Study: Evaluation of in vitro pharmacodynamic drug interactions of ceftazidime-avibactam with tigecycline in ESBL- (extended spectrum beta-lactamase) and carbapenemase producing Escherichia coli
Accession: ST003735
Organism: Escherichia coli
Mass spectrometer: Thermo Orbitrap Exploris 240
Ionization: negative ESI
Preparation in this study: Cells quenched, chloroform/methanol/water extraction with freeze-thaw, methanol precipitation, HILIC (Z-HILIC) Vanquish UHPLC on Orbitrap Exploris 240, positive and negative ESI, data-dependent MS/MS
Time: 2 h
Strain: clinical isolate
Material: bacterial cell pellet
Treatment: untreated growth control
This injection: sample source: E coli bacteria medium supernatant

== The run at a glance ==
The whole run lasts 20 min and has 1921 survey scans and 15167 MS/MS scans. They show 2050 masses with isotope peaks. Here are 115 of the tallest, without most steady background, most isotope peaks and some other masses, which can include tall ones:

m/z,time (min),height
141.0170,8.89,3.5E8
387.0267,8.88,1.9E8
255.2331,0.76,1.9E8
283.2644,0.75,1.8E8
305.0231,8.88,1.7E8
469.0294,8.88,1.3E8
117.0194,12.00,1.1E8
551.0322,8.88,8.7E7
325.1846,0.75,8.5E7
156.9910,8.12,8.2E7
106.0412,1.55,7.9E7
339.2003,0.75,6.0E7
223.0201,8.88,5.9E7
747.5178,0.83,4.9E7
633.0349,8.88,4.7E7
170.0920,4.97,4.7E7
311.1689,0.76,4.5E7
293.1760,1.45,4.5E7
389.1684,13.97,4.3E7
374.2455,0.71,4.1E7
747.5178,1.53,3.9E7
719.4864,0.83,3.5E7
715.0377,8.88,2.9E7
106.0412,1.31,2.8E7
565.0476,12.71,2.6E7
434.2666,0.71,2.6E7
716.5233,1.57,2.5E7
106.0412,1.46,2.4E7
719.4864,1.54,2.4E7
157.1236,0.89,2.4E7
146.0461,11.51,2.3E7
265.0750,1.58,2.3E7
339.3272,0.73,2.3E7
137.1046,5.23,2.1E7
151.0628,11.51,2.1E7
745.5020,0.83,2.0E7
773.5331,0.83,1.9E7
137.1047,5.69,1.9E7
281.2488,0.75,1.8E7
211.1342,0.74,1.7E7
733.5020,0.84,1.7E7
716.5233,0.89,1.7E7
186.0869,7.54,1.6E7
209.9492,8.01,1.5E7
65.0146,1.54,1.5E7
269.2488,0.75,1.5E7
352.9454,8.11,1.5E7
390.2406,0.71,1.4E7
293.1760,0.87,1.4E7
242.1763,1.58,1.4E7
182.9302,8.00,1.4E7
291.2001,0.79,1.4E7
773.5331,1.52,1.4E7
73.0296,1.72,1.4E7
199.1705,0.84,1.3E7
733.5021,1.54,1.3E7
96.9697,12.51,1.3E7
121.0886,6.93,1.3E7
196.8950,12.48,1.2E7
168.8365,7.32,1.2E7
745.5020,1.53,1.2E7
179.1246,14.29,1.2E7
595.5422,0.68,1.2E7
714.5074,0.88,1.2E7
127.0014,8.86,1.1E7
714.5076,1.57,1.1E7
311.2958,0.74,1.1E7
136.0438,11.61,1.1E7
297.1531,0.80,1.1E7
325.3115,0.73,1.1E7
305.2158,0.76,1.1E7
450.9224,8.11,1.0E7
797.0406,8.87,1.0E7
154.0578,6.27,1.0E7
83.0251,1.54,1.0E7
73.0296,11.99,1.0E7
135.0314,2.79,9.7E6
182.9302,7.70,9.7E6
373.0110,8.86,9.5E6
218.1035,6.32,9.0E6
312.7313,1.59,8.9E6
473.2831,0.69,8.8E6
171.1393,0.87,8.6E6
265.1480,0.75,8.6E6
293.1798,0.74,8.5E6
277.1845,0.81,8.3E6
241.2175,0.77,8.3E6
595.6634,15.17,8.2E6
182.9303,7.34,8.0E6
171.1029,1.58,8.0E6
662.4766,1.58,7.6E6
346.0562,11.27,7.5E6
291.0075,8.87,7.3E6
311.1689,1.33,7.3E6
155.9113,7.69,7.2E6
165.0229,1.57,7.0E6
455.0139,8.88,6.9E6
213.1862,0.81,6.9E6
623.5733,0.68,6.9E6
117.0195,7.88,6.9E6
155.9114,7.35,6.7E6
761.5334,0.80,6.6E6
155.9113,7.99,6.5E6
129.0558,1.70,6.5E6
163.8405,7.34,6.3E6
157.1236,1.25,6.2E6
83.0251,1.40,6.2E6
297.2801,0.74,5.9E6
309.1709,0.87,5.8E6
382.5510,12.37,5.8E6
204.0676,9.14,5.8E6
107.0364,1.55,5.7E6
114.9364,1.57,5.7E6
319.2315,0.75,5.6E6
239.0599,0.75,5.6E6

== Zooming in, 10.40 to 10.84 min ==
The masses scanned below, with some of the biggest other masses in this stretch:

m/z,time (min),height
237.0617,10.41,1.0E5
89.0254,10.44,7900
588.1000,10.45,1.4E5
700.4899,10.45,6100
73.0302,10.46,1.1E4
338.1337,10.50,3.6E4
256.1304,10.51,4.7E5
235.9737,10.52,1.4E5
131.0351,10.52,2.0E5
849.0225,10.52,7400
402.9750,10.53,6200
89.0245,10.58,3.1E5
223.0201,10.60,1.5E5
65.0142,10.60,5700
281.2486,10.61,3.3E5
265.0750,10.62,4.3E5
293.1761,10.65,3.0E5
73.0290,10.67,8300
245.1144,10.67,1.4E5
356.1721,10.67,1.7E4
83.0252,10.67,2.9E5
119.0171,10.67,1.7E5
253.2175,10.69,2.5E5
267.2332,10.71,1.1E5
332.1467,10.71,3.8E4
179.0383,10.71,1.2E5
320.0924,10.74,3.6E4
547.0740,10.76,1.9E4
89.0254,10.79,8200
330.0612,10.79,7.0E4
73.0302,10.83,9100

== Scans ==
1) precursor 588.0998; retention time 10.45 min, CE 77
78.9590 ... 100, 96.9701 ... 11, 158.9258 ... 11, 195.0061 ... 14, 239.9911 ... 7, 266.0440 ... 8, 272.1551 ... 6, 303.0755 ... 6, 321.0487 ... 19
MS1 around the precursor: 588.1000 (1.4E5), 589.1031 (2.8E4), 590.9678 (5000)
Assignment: [M-H]- of C18H29N3O15P2; a weak lead is TDP-Fuc-4-Nac, CC(=O)NC1C(C)OC(OP(=O)(O)OP(=O)(O)OCC2OC(n3cc(C)c(=O)[nH]c3=O)CC2O)C(O)C1O or something close to it. Estimated probability 0.51.
Annotated peaks: 78.9590: O3P-; 96.9701: H2O4P-; 195.0061: C5H8O6P-; 239.9911: C5H7NO8P-; 266.0440: C8H13NO7P-; 303.0755: C11H16N2O6P-; 321.0487: C10H14N2O8P-
Possible structures for C18H29N3O15P2 [M-H]- (probability): TDP-Fuc-4-Nac, CC(=O)NC1C(C)OC(OP(=O)(O)OP(=O)(O)OCC2OC(n3cc(C)c(=O)[nH]c3=O)CC2O)C(O)C1O (19%); CC(=O)NC1C(O)C(C)OC(OP(=O)(O)OP(=O)(O)OCC2OC(n3cc(C)c(=O)[nH]c3=O)CC2O)C1O (9%); other (72%)

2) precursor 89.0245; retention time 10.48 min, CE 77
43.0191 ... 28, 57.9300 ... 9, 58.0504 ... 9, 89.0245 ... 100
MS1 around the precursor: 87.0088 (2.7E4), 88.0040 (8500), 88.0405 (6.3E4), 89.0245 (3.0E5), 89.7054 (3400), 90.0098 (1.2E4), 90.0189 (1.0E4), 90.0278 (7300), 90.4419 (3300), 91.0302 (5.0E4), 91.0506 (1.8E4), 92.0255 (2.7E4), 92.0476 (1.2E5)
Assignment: The ion is C3H5O3-. Estimated probability 1.00.
Annotated peaks: 43.0191: C2H3O-; 89.0245: precursor

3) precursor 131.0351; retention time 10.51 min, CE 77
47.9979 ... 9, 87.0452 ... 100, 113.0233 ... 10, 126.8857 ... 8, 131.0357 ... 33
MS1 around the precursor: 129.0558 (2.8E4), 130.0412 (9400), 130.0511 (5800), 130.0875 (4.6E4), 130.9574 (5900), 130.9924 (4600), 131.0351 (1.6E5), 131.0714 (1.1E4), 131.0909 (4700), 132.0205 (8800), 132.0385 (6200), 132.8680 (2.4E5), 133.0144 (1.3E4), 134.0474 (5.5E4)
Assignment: The ion is C5H7O4-. Estimated probability 1.00.
Annotated peaks: 87.0452: C4H7O2-; 131.0357: precursor

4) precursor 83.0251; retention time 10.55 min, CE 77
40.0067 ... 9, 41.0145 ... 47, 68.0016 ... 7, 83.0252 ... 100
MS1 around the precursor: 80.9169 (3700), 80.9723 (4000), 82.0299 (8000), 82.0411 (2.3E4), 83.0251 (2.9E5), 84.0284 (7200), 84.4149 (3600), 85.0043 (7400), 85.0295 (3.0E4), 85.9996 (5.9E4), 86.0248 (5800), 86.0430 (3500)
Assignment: Ion C3H3N2O-, likely [M-H]- of C3H4N2O; structure open. Estimated probability 0.99.
Annotated peaks: 68.0016: C2N2O-•; 83.0252: precursor
Possible structures for C3H4N2O [M-H]- (probability): N-cyanoacetamide, CC(=O)NC#N (43%); other (57%)

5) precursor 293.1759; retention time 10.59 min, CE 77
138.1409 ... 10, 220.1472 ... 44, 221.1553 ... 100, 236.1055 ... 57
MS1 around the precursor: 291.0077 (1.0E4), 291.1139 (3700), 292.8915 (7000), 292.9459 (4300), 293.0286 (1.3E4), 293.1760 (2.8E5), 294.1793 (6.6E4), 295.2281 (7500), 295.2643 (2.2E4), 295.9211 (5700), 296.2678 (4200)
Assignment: Ion C17H25O4-, likely [M-H]- of C17H26O4; structure open. Estimated probability 0.97.
Annotated peaks: 220.1472: C14H20O2-•; 221.1553: C14H21O2-; 236.1055: C13H16O4-•
Possible structures for C17H26O4 [M-H]- (probability): CC(C)(C)C1=CC(O)(CCC(=O)O)C=C(C(C)(C)C)C1=O (36%); CCOC(=O)C1=CC(O)(C(C)(C)C)C(=O)C(C(C)(C)C)=C1 (4%); (3,5-ditert-butyl-4-hydroxyphenyl) 3-hydroxypropanoate, CC(C)(C)c1cc(OC(=O)CCO)cc(C(C)(C)C)c1O (4%); other (56%)

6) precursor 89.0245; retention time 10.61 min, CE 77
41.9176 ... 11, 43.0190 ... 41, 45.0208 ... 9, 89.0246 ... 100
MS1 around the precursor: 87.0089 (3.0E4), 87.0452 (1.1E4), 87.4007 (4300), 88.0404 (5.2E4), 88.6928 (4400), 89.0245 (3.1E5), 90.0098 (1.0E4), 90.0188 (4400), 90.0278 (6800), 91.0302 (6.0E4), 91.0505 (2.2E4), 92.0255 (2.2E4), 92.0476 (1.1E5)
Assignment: The ion is C3H5O3-. Estimated probability 1.00.
Annotated peaks: 43.0190: C2H3O-; 89.0246: precursor

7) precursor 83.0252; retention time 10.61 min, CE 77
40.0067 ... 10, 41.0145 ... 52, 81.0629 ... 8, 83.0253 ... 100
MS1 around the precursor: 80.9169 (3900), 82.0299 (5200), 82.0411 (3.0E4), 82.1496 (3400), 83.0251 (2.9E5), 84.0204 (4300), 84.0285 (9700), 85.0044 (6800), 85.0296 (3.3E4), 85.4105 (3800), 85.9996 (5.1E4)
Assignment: The ion is C3H3N2O-. Estimated probability 1.00.
Possible structures for C3H4N2O [M-H]- (probability): 1,3-Dihydroimidazol-2-one, O=c1[nH]cc[nH]1 (28%); Cyanoacetamide, N#CCC(N)=O (5%); 4H-1,3-oxazol-5-imine, N=C1CN=CO1 (5%); other (62%)

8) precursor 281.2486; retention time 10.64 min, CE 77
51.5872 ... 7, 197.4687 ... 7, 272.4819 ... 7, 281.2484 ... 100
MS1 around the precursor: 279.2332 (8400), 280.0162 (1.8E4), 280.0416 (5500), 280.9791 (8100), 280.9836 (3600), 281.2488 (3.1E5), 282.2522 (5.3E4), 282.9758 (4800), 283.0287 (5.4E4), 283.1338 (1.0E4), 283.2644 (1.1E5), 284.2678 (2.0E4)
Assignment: The ion is C18H33O2-. A better scan would help confirm this.

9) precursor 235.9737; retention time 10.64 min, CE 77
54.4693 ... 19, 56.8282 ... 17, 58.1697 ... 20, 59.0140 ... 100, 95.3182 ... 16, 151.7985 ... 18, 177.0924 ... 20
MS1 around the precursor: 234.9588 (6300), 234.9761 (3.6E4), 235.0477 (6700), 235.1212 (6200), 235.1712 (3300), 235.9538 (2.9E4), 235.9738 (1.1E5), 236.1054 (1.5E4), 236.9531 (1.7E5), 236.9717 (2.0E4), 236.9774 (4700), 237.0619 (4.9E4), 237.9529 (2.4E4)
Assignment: Reads as inorganic or metal-containing ion. A better scan would help confirm this. Estimated probability 0.78.

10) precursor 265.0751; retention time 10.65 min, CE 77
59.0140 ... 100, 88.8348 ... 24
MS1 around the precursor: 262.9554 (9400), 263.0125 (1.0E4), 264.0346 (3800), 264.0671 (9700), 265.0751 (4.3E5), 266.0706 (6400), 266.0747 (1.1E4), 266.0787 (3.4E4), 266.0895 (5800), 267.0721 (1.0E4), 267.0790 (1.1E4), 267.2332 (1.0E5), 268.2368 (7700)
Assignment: Ion C10H17O6S-, likely [M-H]- of C10H18O6S; structure open. A better scan would help confirm this. Estimated probability 0.73.
Annotated peaks: 59.0140: C2H3O2-

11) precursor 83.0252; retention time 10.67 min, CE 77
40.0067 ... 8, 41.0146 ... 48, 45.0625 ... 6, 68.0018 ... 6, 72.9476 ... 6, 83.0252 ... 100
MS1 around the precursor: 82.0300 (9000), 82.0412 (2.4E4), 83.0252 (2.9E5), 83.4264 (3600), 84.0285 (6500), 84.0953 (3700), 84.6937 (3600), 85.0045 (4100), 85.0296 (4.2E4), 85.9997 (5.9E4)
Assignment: Ion C3H3N2O-, likely [M-H]- of C3H4N2O; structure open. Estimated probability 0.98.
Annotated peaks: 68.0018: C2N2O-•; 83.0252: precursor
Possible structures for C3H4N2O [M-H]- (probability): N-cyanoacetamide, CC(=O)NC#N (43%); other (57%)

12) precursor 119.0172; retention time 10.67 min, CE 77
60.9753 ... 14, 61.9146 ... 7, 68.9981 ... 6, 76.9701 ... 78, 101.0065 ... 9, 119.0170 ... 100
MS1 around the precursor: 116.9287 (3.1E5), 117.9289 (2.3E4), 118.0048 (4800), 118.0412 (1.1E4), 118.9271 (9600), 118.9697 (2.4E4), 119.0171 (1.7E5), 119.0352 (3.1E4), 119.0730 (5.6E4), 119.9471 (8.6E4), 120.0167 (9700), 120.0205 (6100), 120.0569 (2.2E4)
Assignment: Best ion formula, uncertain: C4H7O2S-. Estimated probability 0.51.
Annotated peaks: 60.9753: CHOS-; 68.9981: C3HO2-; 76.9701: CHO2S-; 101.0065: C4H5OS-; 119.0170: precursor

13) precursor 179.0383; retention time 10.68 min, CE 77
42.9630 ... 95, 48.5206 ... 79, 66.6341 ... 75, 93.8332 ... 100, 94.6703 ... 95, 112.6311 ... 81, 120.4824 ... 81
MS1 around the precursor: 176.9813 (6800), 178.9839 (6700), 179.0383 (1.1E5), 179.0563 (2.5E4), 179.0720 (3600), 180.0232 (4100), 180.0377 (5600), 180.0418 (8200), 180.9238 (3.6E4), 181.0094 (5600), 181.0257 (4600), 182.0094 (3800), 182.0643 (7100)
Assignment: Best ion formula, uncertain: C6H11O4S-. A better scan would help confirm this. Some main peaks are unassigned, so the spectrum may be mixed.

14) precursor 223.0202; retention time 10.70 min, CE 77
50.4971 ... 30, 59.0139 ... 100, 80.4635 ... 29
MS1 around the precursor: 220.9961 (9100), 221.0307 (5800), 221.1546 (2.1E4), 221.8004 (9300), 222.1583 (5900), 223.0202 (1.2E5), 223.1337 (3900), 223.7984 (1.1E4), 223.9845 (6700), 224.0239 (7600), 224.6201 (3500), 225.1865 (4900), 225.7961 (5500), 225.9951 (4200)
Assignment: Probably not a sample metabolite as such: salt cluster ion, C6H9O6Na2-. A better scan would help confirm this. Estimated probability 0.95.

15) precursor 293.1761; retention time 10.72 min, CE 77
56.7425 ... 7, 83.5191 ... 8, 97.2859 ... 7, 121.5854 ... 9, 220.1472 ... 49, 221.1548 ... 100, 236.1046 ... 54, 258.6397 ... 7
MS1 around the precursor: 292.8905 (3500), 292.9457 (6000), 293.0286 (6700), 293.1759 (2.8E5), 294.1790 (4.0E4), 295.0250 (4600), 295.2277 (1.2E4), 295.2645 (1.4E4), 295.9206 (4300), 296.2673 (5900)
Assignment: Ion C17H25O4-, likely [M-H]- of C17H26O4; structure open. Estimated probability 0.98.
Annotated peaks: 220.1472: C14H20O2-•; 221.1548: C14H21O2-
Possible structures for C17H26O4 [M-H]- (probability): CC(C)(C)C1=CC(O)(CCC(=O)O)C=C(C(C)(C)C)C1=O (36%); CCOC(=O)C1=CC(O)(C(C)(C)C)C(=O)C(C(C)(C)C)=C1 (4%); (3,5-ditert-butyl-4-hydroxyphenyl) 3-hydroxypropanoate, CC(C)(C)c1cc(OC(=O)CCO)cc(C(C)(C)C)c1O (4%); other (56%)

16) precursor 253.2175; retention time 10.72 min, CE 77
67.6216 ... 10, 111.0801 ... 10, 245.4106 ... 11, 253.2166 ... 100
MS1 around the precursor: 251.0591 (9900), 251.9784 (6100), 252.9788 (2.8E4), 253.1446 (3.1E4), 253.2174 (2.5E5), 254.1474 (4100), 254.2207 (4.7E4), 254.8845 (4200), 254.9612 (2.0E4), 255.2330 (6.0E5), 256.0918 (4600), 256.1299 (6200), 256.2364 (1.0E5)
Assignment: The ion is C16H29O2-. A better scan would help confirm this.

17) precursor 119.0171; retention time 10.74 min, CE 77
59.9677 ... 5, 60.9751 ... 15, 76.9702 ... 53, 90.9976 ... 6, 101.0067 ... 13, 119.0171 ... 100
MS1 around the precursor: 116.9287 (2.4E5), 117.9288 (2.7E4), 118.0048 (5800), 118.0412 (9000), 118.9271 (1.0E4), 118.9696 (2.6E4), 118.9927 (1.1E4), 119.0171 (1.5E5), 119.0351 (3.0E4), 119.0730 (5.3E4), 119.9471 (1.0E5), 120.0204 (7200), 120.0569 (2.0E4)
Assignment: Best ion formula, uncertain: C4H7O2S-. Estimated probability 0.51. Class: Sulfonyls.
Annotated peaks: 60.9751: CHOS-; 76.9702: CHO2S-; 101.0067: C4H5OS-; 119.0171: precursor

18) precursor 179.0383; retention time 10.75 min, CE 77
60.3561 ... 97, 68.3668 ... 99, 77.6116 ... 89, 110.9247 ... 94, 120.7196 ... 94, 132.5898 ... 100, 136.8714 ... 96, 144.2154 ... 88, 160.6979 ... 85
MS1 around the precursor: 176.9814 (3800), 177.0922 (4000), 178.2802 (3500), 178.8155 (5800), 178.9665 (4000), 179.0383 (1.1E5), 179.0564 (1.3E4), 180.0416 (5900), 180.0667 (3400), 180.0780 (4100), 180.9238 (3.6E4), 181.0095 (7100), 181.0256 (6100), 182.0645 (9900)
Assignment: Best ion formula, uncertain: C6H11O4S-. A better scan would help confirm this. Some main peaks are unassigned, so the spectrum may be mixed.

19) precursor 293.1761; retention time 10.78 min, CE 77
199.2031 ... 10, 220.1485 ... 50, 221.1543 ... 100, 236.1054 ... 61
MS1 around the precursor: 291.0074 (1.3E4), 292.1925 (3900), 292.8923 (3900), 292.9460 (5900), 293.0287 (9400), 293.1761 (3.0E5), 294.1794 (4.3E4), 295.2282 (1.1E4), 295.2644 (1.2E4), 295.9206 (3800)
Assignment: Ion C17H25O4-, likely [M-H]- of C17H26O4; structure open. Estimated probability 0.97.
Annotated peaks: 221.1543: C14H21O2-; 236.1054: C13H16O4-•
Possible structures for C17H26O4 [M-H]- (probability): CC(C)(C)C1=CC(O)(CCC(=O)O)C=C(C(C)(C)C)C1=O (36%); CCOC(=O)C1=CC(O)(C(C)(C)C)C(=O)C(C(C)(C)C)=C1 (4%); (3,5-ditert-butyl-4-hydroxyphenyl) 3-hydroxypropanoate, CC(C)(C)c1cc(OC(=O)CCO)cc(C(C)(C)C)c1O (4%); other (56%)

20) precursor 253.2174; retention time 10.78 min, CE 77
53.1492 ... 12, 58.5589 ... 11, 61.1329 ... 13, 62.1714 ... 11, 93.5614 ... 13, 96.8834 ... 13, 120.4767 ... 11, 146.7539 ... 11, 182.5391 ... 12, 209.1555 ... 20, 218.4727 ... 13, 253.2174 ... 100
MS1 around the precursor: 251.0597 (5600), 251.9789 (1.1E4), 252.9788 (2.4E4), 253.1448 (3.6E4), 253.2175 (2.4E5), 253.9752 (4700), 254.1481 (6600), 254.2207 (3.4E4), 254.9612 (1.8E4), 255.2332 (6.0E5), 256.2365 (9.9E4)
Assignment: The ion is C16H29O2-. A better scan would help confirm this.

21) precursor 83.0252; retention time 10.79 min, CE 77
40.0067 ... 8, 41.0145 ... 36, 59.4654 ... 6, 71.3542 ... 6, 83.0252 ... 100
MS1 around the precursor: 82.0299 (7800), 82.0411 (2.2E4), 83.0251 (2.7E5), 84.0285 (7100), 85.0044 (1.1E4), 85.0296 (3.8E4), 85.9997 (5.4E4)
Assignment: Ion C3H3N2O-, likely [M-H]- of C3H4N2O; structure open. Estimated probability 0.98.
Possible structures for C3H4N2O [M-H]- (probability): N-cyanoacetamide, CC(=O)NC#N (45%); other (55%)

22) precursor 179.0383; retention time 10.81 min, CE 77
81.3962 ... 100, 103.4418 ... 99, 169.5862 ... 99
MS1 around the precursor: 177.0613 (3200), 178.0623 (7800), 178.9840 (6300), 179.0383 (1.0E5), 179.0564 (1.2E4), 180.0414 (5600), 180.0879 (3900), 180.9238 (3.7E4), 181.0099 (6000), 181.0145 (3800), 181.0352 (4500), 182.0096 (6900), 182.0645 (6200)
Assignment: Best ion formula, uncertain: C6H11O4S-. This ion alone may not settle the call. Some main peaks are unassigned, so the spectrum may be mixed.

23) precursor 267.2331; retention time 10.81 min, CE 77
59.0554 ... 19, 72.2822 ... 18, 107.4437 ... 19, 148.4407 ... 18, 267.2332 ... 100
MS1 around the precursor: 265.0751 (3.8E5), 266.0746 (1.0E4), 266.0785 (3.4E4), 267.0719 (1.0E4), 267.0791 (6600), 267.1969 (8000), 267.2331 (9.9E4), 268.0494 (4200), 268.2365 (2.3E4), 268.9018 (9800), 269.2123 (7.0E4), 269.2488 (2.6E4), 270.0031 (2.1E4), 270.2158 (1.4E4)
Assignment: Best ion formula, uncertain: C17H31O2-. A better scan would help confirm this.

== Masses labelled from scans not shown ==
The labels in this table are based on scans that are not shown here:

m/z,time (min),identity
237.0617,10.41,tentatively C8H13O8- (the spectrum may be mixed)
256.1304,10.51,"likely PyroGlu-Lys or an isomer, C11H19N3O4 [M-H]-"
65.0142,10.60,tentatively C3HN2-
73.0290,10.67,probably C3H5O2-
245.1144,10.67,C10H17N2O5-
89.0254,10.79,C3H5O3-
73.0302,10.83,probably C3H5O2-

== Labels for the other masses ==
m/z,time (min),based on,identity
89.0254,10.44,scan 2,C3H5O3-
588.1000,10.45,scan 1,"tentatively TDP-Fuc-4-Nac or an isomer, C18H29N3O15P2 [M-H]-"
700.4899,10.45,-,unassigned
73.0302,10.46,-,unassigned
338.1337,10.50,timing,probably [M-H+CH3COONa]- of the molecule that gives 256.1304 (likely PyroGlu-Lys or an isomer)
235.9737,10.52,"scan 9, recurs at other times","probably an inorganic or metal-containing ion (perhaps background, or a peak's tail)"
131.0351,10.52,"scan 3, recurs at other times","C5H7O4- (perhaps background, or a peak's tail)"
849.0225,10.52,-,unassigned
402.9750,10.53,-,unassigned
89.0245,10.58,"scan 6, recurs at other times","C3H5O3- (perhaps background, or a peak's tail)"
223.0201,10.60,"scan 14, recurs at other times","probably a salt cluster ion (perhaps background, or a peak's tail)"
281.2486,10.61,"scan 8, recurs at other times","probably C18H33O2- (perhaps background, or a peak's tail)"
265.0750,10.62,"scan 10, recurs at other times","probably C10H18O6S [M-H]- (perhaps background, or a peak's tail)"
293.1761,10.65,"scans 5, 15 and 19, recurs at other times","probably C17H26O4 [M-H]- (perhaps background, or a peak's tail)"
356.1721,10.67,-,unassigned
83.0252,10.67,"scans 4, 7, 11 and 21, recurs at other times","probably C3H4N2O [M-H]- (perhaps background, or a peak's tail)"
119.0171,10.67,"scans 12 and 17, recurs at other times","tentatively C4H7O2S- (perhaps background, or a peak's tail)"
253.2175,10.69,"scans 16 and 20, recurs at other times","probably C16H29O2- (perhaps background, or a peak's tail)"
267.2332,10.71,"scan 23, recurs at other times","tentatively C17H31O2- (perhaps background, or a peak's tail)"
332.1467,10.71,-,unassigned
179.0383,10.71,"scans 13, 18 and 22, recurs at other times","tentatively C6H11O4S- (the spectrum may be mixed) (perhaps background, or a peak's tail)"
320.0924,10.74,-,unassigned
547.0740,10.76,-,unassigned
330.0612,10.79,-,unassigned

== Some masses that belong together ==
- At 10.51 min, 2 masses probably come from one molecule, likely PyroGlu-Lys or an isomer (C11H19N3O4): 256.1304 [M-H]- and 338.1337 [M-H+CH3COONa]-.